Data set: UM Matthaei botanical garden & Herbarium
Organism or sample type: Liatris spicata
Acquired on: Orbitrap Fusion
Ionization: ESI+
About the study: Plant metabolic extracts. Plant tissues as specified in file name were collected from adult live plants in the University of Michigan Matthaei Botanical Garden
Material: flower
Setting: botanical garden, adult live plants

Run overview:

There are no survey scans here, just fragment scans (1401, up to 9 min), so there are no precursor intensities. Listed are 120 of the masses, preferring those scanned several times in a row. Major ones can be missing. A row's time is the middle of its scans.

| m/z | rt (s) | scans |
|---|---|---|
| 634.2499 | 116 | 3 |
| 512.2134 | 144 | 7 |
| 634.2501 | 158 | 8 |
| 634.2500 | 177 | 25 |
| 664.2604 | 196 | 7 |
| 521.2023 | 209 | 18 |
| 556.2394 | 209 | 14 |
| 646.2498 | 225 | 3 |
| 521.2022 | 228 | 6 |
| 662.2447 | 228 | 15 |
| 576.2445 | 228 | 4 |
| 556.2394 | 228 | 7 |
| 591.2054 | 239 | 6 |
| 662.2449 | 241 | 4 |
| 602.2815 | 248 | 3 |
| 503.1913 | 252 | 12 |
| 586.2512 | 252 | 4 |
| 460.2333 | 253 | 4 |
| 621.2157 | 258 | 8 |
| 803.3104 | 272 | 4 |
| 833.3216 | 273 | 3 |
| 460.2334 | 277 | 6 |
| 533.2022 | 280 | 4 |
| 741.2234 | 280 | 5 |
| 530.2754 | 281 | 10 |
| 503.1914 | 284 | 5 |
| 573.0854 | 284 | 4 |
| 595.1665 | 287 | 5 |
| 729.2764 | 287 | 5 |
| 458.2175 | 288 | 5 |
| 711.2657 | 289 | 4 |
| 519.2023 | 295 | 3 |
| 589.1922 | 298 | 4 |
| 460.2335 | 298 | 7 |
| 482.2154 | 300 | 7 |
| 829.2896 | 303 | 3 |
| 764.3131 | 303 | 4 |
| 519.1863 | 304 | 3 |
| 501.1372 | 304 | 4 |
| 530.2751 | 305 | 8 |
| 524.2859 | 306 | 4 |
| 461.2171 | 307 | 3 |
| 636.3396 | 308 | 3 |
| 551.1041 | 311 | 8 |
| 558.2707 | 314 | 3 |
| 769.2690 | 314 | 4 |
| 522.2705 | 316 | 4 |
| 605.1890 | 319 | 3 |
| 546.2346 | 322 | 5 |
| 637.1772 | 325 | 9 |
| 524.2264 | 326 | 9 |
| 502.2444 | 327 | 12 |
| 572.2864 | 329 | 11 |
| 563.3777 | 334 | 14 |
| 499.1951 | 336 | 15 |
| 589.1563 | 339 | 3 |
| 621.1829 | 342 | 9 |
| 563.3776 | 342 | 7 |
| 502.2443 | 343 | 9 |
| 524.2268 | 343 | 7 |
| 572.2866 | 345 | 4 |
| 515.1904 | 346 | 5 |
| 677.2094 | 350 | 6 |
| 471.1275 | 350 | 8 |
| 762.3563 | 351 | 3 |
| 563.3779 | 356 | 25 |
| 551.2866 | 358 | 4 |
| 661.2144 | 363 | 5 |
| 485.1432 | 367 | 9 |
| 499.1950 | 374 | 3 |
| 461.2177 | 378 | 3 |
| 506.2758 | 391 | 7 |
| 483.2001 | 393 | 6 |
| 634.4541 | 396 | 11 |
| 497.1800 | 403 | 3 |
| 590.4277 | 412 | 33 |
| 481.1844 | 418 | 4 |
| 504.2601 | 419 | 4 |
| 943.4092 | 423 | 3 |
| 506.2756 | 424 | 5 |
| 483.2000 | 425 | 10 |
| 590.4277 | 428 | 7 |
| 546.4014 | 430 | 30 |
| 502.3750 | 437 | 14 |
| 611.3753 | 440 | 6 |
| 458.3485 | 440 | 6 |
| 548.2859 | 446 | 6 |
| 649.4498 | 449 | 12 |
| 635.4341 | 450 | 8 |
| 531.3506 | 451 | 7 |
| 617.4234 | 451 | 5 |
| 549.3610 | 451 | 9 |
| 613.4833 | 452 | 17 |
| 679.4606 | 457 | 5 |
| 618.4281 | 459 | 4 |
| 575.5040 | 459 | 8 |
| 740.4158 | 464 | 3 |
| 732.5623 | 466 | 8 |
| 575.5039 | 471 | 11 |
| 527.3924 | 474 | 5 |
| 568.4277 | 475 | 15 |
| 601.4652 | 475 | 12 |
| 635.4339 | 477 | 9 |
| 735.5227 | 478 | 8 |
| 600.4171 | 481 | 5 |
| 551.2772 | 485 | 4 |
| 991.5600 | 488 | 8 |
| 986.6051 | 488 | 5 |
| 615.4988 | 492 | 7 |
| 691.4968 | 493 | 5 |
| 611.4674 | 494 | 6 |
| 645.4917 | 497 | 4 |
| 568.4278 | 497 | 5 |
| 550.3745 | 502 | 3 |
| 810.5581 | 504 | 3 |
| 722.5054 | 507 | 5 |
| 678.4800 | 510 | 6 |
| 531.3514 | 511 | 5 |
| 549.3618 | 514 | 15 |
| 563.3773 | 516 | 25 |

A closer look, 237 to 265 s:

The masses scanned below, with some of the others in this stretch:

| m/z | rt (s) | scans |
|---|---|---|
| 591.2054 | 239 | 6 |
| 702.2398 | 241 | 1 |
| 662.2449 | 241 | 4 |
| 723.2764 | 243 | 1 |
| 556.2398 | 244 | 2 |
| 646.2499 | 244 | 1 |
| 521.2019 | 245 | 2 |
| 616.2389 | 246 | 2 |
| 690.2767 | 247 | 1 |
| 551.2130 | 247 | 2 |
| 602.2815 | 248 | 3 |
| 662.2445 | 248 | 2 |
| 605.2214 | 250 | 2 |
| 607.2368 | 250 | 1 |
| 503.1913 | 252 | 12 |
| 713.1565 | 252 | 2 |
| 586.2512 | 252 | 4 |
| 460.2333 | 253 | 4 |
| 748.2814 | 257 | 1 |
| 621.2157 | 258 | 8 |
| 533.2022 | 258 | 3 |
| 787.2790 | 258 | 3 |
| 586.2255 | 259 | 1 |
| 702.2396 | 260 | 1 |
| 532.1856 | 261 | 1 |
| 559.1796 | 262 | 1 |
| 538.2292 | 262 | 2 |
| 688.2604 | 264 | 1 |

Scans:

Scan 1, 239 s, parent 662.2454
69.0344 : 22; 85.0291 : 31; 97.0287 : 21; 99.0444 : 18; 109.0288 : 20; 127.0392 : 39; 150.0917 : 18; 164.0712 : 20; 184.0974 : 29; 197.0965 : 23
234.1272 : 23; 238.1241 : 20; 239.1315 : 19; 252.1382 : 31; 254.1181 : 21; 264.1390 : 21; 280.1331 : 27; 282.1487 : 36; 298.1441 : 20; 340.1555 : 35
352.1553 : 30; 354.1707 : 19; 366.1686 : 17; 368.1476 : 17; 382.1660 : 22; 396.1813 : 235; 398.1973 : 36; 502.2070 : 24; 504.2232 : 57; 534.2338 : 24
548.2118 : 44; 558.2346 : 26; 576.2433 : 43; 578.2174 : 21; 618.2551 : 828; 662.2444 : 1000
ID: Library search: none. Tentative formulas, best first: C32H40NO14+ 0.66. If C32H40NO14+: peaks explained: 618.2551 C31H40NO12+, 576.2433 C29H38NO11+, 548.2118 C27H34NO11+, 504.2232 C26H34NO9+, 398.1973 C23H28NO5+, 396.1813 C23H26NO5+, 340.1555 C20H22NO4+, 282.1487 C18H20NO2+, 127.0392 C6H7O3+. Neutral losses: CO2 to 618.2551.

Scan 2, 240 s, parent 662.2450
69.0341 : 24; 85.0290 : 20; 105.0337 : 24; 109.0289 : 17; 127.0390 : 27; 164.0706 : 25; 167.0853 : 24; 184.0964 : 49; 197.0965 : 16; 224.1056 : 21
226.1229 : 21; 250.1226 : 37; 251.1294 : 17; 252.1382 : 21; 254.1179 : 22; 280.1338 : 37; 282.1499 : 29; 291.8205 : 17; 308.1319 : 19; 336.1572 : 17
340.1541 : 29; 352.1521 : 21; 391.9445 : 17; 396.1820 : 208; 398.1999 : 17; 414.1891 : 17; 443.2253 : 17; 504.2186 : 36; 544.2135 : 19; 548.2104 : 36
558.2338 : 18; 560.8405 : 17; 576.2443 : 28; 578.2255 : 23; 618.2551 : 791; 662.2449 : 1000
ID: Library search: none. Tentative formulas, best first: C32H40NO14+ 0.71. If C32H40NO14+: fragment formulas: 618.2551 C31H40NO12+, 396.1820 C23H26NO5+, 280.1338 C18H18NO2+, 250.1226 C17H16NO+, 184.0964 C9H14NO3+. Neutral losses: CO2 to 618.2551.

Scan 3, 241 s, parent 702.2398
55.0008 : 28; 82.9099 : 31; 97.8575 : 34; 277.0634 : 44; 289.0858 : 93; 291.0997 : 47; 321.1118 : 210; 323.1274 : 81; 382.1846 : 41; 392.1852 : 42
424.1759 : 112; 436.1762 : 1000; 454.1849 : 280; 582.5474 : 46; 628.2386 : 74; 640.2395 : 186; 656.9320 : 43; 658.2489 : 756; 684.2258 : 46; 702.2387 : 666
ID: Best ion formula, uncertain: C34H40NO15+. Estimated probability 0.83.
Assigned peaks:
289.0858 C19H13O3+
321.1118 C20H17O4+
323.1274 C20H19O4+
382.1846 C19H28NO7+
392.1852 C24H26NO4+
424.1759 C24H26NO6+
436.1762 C25H26NO6+
454.1849 C25H28NO7+
628.2386 C32H38NO12+ loss of C2H2O3
640.2395 C33H38NO12+ loss of CH2O3
658.2489 C33H40NO13+ loss of CO2
684.2258 C34H38NO14+ loss of H2O
702.2387 C34H40NO15+ (precursor)

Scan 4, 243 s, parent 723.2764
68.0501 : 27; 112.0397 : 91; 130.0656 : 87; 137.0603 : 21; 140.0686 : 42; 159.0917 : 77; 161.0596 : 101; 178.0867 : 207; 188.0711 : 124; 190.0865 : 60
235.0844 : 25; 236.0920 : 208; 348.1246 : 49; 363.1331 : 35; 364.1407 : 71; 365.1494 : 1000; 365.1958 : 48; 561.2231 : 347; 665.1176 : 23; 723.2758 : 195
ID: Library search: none. No confident formula. Neutral losses: C6H10O5 to 561.2231. By mass alone: 159.0917 C10H11N2+, 130.0656 C9H8N+, 112.0397 C5H6NO2+.

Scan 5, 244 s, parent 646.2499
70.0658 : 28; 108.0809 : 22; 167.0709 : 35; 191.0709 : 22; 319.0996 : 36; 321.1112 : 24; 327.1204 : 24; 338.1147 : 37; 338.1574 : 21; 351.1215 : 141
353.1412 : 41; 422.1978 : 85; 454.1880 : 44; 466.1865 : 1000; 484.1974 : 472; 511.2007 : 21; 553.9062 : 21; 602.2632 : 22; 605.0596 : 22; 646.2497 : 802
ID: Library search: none. Tentative formulas, best first: C32H40NO13+ 0.39. Neutral losses: C6H10O5 to 484.1974, C6H12O6 to 466.1865.

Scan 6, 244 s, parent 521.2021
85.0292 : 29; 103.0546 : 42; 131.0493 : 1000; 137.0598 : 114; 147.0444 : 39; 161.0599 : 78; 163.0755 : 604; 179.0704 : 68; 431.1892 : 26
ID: The ion is C26H33O11+. Estimated probability 1.00.
Assigned peaks:
103.0546 C8H7+
131.0493 C9H7O+
137.0598 C8H9O2+
161.0599 C10H9O2+
163.0755 C10H11O2+
179.0704 C10H11O3+

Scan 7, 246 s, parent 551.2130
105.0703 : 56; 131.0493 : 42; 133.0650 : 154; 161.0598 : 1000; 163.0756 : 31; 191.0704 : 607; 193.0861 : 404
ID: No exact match. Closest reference: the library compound, COc1ccc(C(OC2OC(CO)C(O)C(O)C2O)C(CO)Oc2ccc(C=CCO)cc2OC)cc1O ([M+H-H2O]+ 521.2017), shifted by +30.0106 (+CH2O). That gives C27H35O12+. Treat the relationship as a lead only.
Assigned peaks:
105.0703 C8H9+
131.0493 C9H7O+
133.0650 C9H9O+
161.0598 C10H9O2+
163.0756 C10H11O2+
191.0704 C11H11O3+
193.0861 C11H13O3+

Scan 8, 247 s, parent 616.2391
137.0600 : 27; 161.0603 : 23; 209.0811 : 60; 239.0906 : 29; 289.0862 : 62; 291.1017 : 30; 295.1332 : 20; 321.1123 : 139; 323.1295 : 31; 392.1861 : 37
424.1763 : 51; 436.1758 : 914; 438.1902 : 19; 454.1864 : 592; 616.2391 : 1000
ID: Best ion formula, uncertain: C31H38NO12+. Estimated probability 0.83.
Assigned peaks:
209.0811 C11H13O4+
289.0862 C19H13O3+
321.1123 C20H17O4+
392.1861 C24H26NO4+
424.1763 C24H26NO6+
436.1758 C25H26NO6+
454.1864 C25H28NO7+
616.2391 C31H38NO12+ (precursor)

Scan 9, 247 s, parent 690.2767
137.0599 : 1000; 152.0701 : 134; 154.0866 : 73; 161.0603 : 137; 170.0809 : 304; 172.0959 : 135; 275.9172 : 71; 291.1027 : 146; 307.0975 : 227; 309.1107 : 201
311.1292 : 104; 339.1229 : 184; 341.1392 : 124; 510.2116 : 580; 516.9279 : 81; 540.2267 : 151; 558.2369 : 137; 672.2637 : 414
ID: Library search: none. No confident formula. Neutral losses: C5H8O4 to 558.2369, C6H12O6 to 510.2116. By mass alone: 154.0866 C8H12NO2+.

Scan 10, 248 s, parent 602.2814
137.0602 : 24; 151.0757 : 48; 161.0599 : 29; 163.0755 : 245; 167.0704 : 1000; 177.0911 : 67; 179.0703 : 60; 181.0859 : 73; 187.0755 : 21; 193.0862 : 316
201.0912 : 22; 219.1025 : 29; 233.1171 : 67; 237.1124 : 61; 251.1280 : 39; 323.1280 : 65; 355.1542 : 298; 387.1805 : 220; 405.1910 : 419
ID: Tentatively COc1cc(CC(CO)C(COC2OC(CO)C(O)C(O)C2O)Cc2cc(OC)c(O)c(OC)c2)cc(OC)c1O or a related isomer (C28H40O13, [M+NH4]+). Estimated probability 0.51. Likely class: Lignan glycosides.
Structure candidates for C28H40O13 [M+NH4]+, most likely first:
COc1cc(CC(CO)C(COC2OC(CO)C(O)C(O)C2O)Cc2cc(OC)c(O)c(OC)c2)cc(OC)c1O, p=23%
COCC(Cc1cc(OC)c(O)c(OC)c1)C(COC1OC(CO)C(O)C(O)C1O)Cc1cc(O)c(O)c(OC)c1, p=4%
COc1cc(CC(CO)C(CO)Cc2cc(OC)c(OC3OC(CO)C(O)C(O)C3O)c(OC)c2)cc(OC)c1O, p=3%
not listed, p=70%
Assigned peaks:
151.0757 C9H11O2+
163.0755 C10H11O2+
167.0704 C9H11O3+
177.0911 C11H13O2+
179.0703 C10H11O3+
181.0859 C10H13O3+
193.0862 C11H13O3+
233.1171 C14H17O3+
237.1124 C13H17O4+
323.1280 C20H19O4+
405.1910 C22H29O7+

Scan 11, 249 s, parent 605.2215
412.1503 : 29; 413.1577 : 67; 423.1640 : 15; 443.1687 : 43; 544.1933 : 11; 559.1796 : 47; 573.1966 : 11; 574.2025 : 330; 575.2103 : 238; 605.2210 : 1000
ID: Likely Lyoniresinol 9'-glucoside, COc1cc(C2c3c(cc(OC)c(O)c3OC)CC(CO)C2COC2OC(CO)C(O)C(O)C2O)cc(OC)c1O or a close isomer (C28H38O13, [M+Na]+). Estimated probability 0.74.
Structure candidates for C28H38O13 [M+Na]+, most likely first:
Lyoniresinol 9'-glucoside, COc1cc(C2c3c(cc(OC)c(O)c3OC)CC(CO)C2COC2OC(CO)C(O)C(O)C2O)cc(OC)c1O, p=48%
Lyoniresinol 9-glucoside, COc1cc(C2c3c(cc(OC)c(O)c3OC)CC(COC3OC(CO)C(O)C(O)C3O)C2CO)cc(OC)c1O, p=10%
5,5'-Dimethoxylariciresinol 4-O-glucoside, COc1cc(CC2COC(c3cc(OC)c(OC4OC(CO)C(O)C(O)C4O)c(OC)c3)C2CO)cc(OC)c1O, p=5%
COc1cc(C2c3cc(OC)c(OC4OC(CO)C(O)C(O)C4O)c(OC)c3CC(CO)C2CO)cc(OC)c1O, p=4%
Tortoside B (Manglieside E), COc1cc(C2OCC(Cc3cc(OC)c(OC4OC(CO)C(O)C(O)C4O)c(OC)c3)C2CO)cc(OC)c1O, p=4%
not listed, p=29%
Assigned peaks:
443.1687 C22H28NaO8+
559.1796 C26H32NaO12+ loss of C2H6O
574.2025 C27H35NaO12+•
575.2103 C27H36NaO12+ loss of CH2O
605.2210 C28H38NaO13+ (precursor)

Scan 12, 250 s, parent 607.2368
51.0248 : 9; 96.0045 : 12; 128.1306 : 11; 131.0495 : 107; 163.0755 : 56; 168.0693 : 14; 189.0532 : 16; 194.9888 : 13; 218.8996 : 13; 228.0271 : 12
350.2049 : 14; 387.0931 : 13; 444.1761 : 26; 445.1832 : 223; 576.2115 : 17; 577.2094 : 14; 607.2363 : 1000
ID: Elutes with scan 10, and the two masses fit one molecule, C28H40O13, as [M+NH4]+ there and [M+Na]+ here. The ion is then C28H40NaO13+.
Assigned peaks:
131.0495 C9H7O+
163.0755 C10H11O2+
189.0532 C9H10NaO3+
387.0931 C16H19O11+
444.1761 C22H29NaO8+•
445.1832 C22H30NaO8+
607.2363 C28H40NaO13+ (precursor)

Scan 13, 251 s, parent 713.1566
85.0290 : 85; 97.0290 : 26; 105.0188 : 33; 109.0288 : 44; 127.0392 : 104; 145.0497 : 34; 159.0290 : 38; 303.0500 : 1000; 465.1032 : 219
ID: C30H33O20+; most likely C30H32O20 as [M+H]+. No structure assigned. Estimated probability 0.99. Likely class: Flavonoids.
Structure candidates for C30H32O20 [M+H]+, most likely first:
O=C(O)CC(=O)OCC1OC(Oc2c(-c3ccc(OC4OC(CO)C(O)C(O)C4O)c(O)c3)oc3cc(O)cc(O)c3c2=O)C(O)C(O)C1O, p=13%
O=C(O)CC(=O)OCC1OC(OCC2OC(Oc3c(-c4ccc(O)c(O)c4)oc4cc(O)cc(O)c4c3=O)C(O)C(O)C2O)C(O)C(O)C1O (in silico), p=11%
O=C(O)CC(=O)OCC1OC(Oc2c(-c3ccc(O)c(OC4OC(CO)C(O)C(O)C4O)c3)oc3cc(O)cc(O)c3c2=O)C(O)C(O)C1O (in silico), p=3%
not listed, p=73%
Assigned peaks:
85.0290 C4H5O2+
109.0288 C6H5O2+
127.0392 C6H7O3+
303.0500 C15H11O7+
465.1032 C21H21O12+

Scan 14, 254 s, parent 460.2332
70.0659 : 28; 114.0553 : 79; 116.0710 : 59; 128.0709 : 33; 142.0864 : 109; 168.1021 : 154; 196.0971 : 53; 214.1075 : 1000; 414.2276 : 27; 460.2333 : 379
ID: The ion is C25H34NO7+. Estimated probability 0.99. Likely class: Prenol lipids.
Assigned peaks:
114.0553 C5H8NO2+
116.0710 C5H10NO2+
142.0864 C7H12NO2+
168.1021 C9H14NO2+
196.0971 C10H14NO3+
214.1075 C10H16NO4+
460.2333 C25H34NO7+ (precursor)

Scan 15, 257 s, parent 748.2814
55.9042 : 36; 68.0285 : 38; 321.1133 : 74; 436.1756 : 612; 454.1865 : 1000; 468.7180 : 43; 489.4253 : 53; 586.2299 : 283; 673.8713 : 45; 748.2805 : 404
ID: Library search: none. Tentative formulas, best first: C36H46NO16+ 0.65. If C36H46NO16+: assigned ions: 586.2299 C30H36NO11+, 454.1865 C25H28NO7+, 436.1756 C25H26NO6+, 321.1133 C20H17O4+. Neutral losses: C6H10O5 to 586.2299.

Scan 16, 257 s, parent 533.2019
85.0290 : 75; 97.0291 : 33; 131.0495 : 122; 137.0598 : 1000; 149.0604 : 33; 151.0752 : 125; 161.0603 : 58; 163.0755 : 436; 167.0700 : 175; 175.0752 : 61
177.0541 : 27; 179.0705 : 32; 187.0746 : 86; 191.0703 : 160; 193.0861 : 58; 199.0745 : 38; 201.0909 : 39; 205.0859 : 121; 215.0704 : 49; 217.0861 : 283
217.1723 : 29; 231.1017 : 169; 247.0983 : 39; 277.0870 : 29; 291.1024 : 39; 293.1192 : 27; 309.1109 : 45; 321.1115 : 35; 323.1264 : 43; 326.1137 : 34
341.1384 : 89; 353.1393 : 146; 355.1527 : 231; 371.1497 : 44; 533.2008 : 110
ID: The ion is C27H33O11+. Estimated probability 0.95.
Assigned peaks:
85.0290 C4H5O2+
131.0495 C9H7O+
137.0598 C8H9O2+
151.0752 C9H11O2+
161.0603 C10H9O2+
163.0755 C10H11O2+
167.0700 C9H11O3+
175.0752 C11H11O2+
187.0746 C12H11O2+
191.0703 C11H11O3+
193.0861 C11H13O3+
205.0859 C12H13O3+
215.0704 C13H11O3+
217.0861 C13H13O3+
231.1017 C14H15O3+
309.1109 C19H17O4+
323.1264 C20H19O4+
341.1384 C20H21O5+
353.1393 C21H21O5+
355.1527 C21H23O5+
371.1497 C21H23O6+
533.2008 C27H33O11+ (precursor)

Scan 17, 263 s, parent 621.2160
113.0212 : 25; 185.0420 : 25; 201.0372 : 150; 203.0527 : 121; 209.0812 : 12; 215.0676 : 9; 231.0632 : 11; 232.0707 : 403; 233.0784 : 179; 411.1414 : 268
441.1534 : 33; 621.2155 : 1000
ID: C28H38NaO14+; most likely C28H38O14 as [M+Na]+. No structure assigned. Estimated probability 1.00.
Structure candidates for C28H38O14 [M+Na]+, most likely first:
COc1cc(C(OC2OC(CO)C(O)C(O)C2O)C(CO)Oc2c(OC)cc(C=CCO)cc2OC)cc(OC)c1O, p=49%
COc1cc(C(O)C(COC2OC(CO)C(O)C(O)C2O)Oc2c(OC)cc(CC=CO)cc2OC)cc(OC)c1O, p=10%
COc1cc(C(O)C(COC2C(O)OC(CO)C(O)C2O)Oc2c(OC)cc(C=CCO)cc2OC)cc(OC)c1O, p=4%
not listed, p=37%
Assigned peaks:
113.0212 C3H6NaO3+
185.0420 C6H10NaO5+
201.0372 C6H10NaO6+
203.0527 C6H12NaO6+
232.0707 C11H13NaO4+•
233.0784 C11H14NaO4+
411.1414 C21H24NaO7+
441.1534 C22H26NaO8+
621.2155 C28H38NaO14+ (precursor)

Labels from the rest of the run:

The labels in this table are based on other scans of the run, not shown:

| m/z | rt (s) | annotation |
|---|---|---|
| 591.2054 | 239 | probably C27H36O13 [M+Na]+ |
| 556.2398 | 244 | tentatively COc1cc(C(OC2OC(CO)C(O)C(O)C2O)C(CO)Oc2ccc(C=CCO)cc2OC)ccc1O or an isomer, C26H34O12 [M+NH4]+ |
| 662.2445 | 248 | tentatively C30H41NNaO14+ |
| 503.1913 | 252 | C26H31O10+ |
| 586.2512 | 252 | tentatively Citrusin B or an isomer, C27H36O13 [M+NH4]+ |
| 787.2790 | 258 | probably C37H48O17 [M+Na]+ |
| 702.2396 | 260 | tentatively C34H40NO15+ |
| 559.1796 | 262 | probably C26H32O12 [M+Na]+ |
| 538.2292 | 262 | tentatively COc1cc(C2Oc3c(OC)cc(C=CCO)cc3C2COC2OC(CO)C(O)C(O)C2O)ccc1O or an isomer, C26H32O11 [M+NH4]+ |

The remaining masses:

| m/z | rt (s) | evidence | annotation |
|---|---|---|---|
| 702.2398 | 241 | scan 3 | tentatively C34H40NO15+ |
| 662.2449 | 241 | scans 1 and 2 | not assigned |
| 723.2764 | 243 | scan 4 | not assigned |
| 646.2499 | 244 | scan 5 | not assigned |
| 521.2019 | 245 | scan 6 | C26H33O11+ |
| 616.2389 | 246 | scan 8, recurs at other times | tentatively C31H38NO12+ (perhaps background, or a peak's tail) |
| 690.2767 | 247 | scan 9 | not assigned |
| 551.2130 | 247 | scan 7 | C27H35O12+ |
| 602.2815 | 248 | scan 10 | tentatively COc1cc(CC(CO)C(COC2OC(CO)C(O)C(O)C2O)Cc2cc(OC)c(O)c(OC)c2)cc(OC)c1O or an isomer, C28H40O13 [M+NH4]+ |
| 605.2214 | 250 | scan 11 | likely Lyoniresinol 9'-glucoside or an isomer, C28H38O13 [M+Na]+ |
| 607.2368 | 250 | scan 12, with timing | probably [M+Na]+ of the molecule that gives 602.2815 (C28H40O13) |
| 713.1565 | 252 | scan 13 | probably C30H32O20 [M+H]+ |
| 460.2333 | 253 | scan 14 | C25H34NO7+ |
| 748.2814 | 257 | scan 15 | not assigned |
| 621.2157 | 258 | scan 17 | probably C28H38O14 [M+Na]+ |
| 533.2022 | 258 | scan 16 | C27H33O11+ |
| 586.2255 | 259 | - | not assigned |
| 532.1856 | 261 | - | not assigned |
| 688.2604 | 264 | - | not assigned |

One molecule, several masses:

- At 248 s, 2 masses probably come from one molecule, tentatively COc1cc(CC(CO)C(COC2OC(CO)C(O)C(O)C2O)Cc2cc(OC)c(O)c(OC)c2)cc(OC)c1O or an isomer (C28H40O13): 602.2815 [M+NH4]+ and 607.2368 [M+Na]+.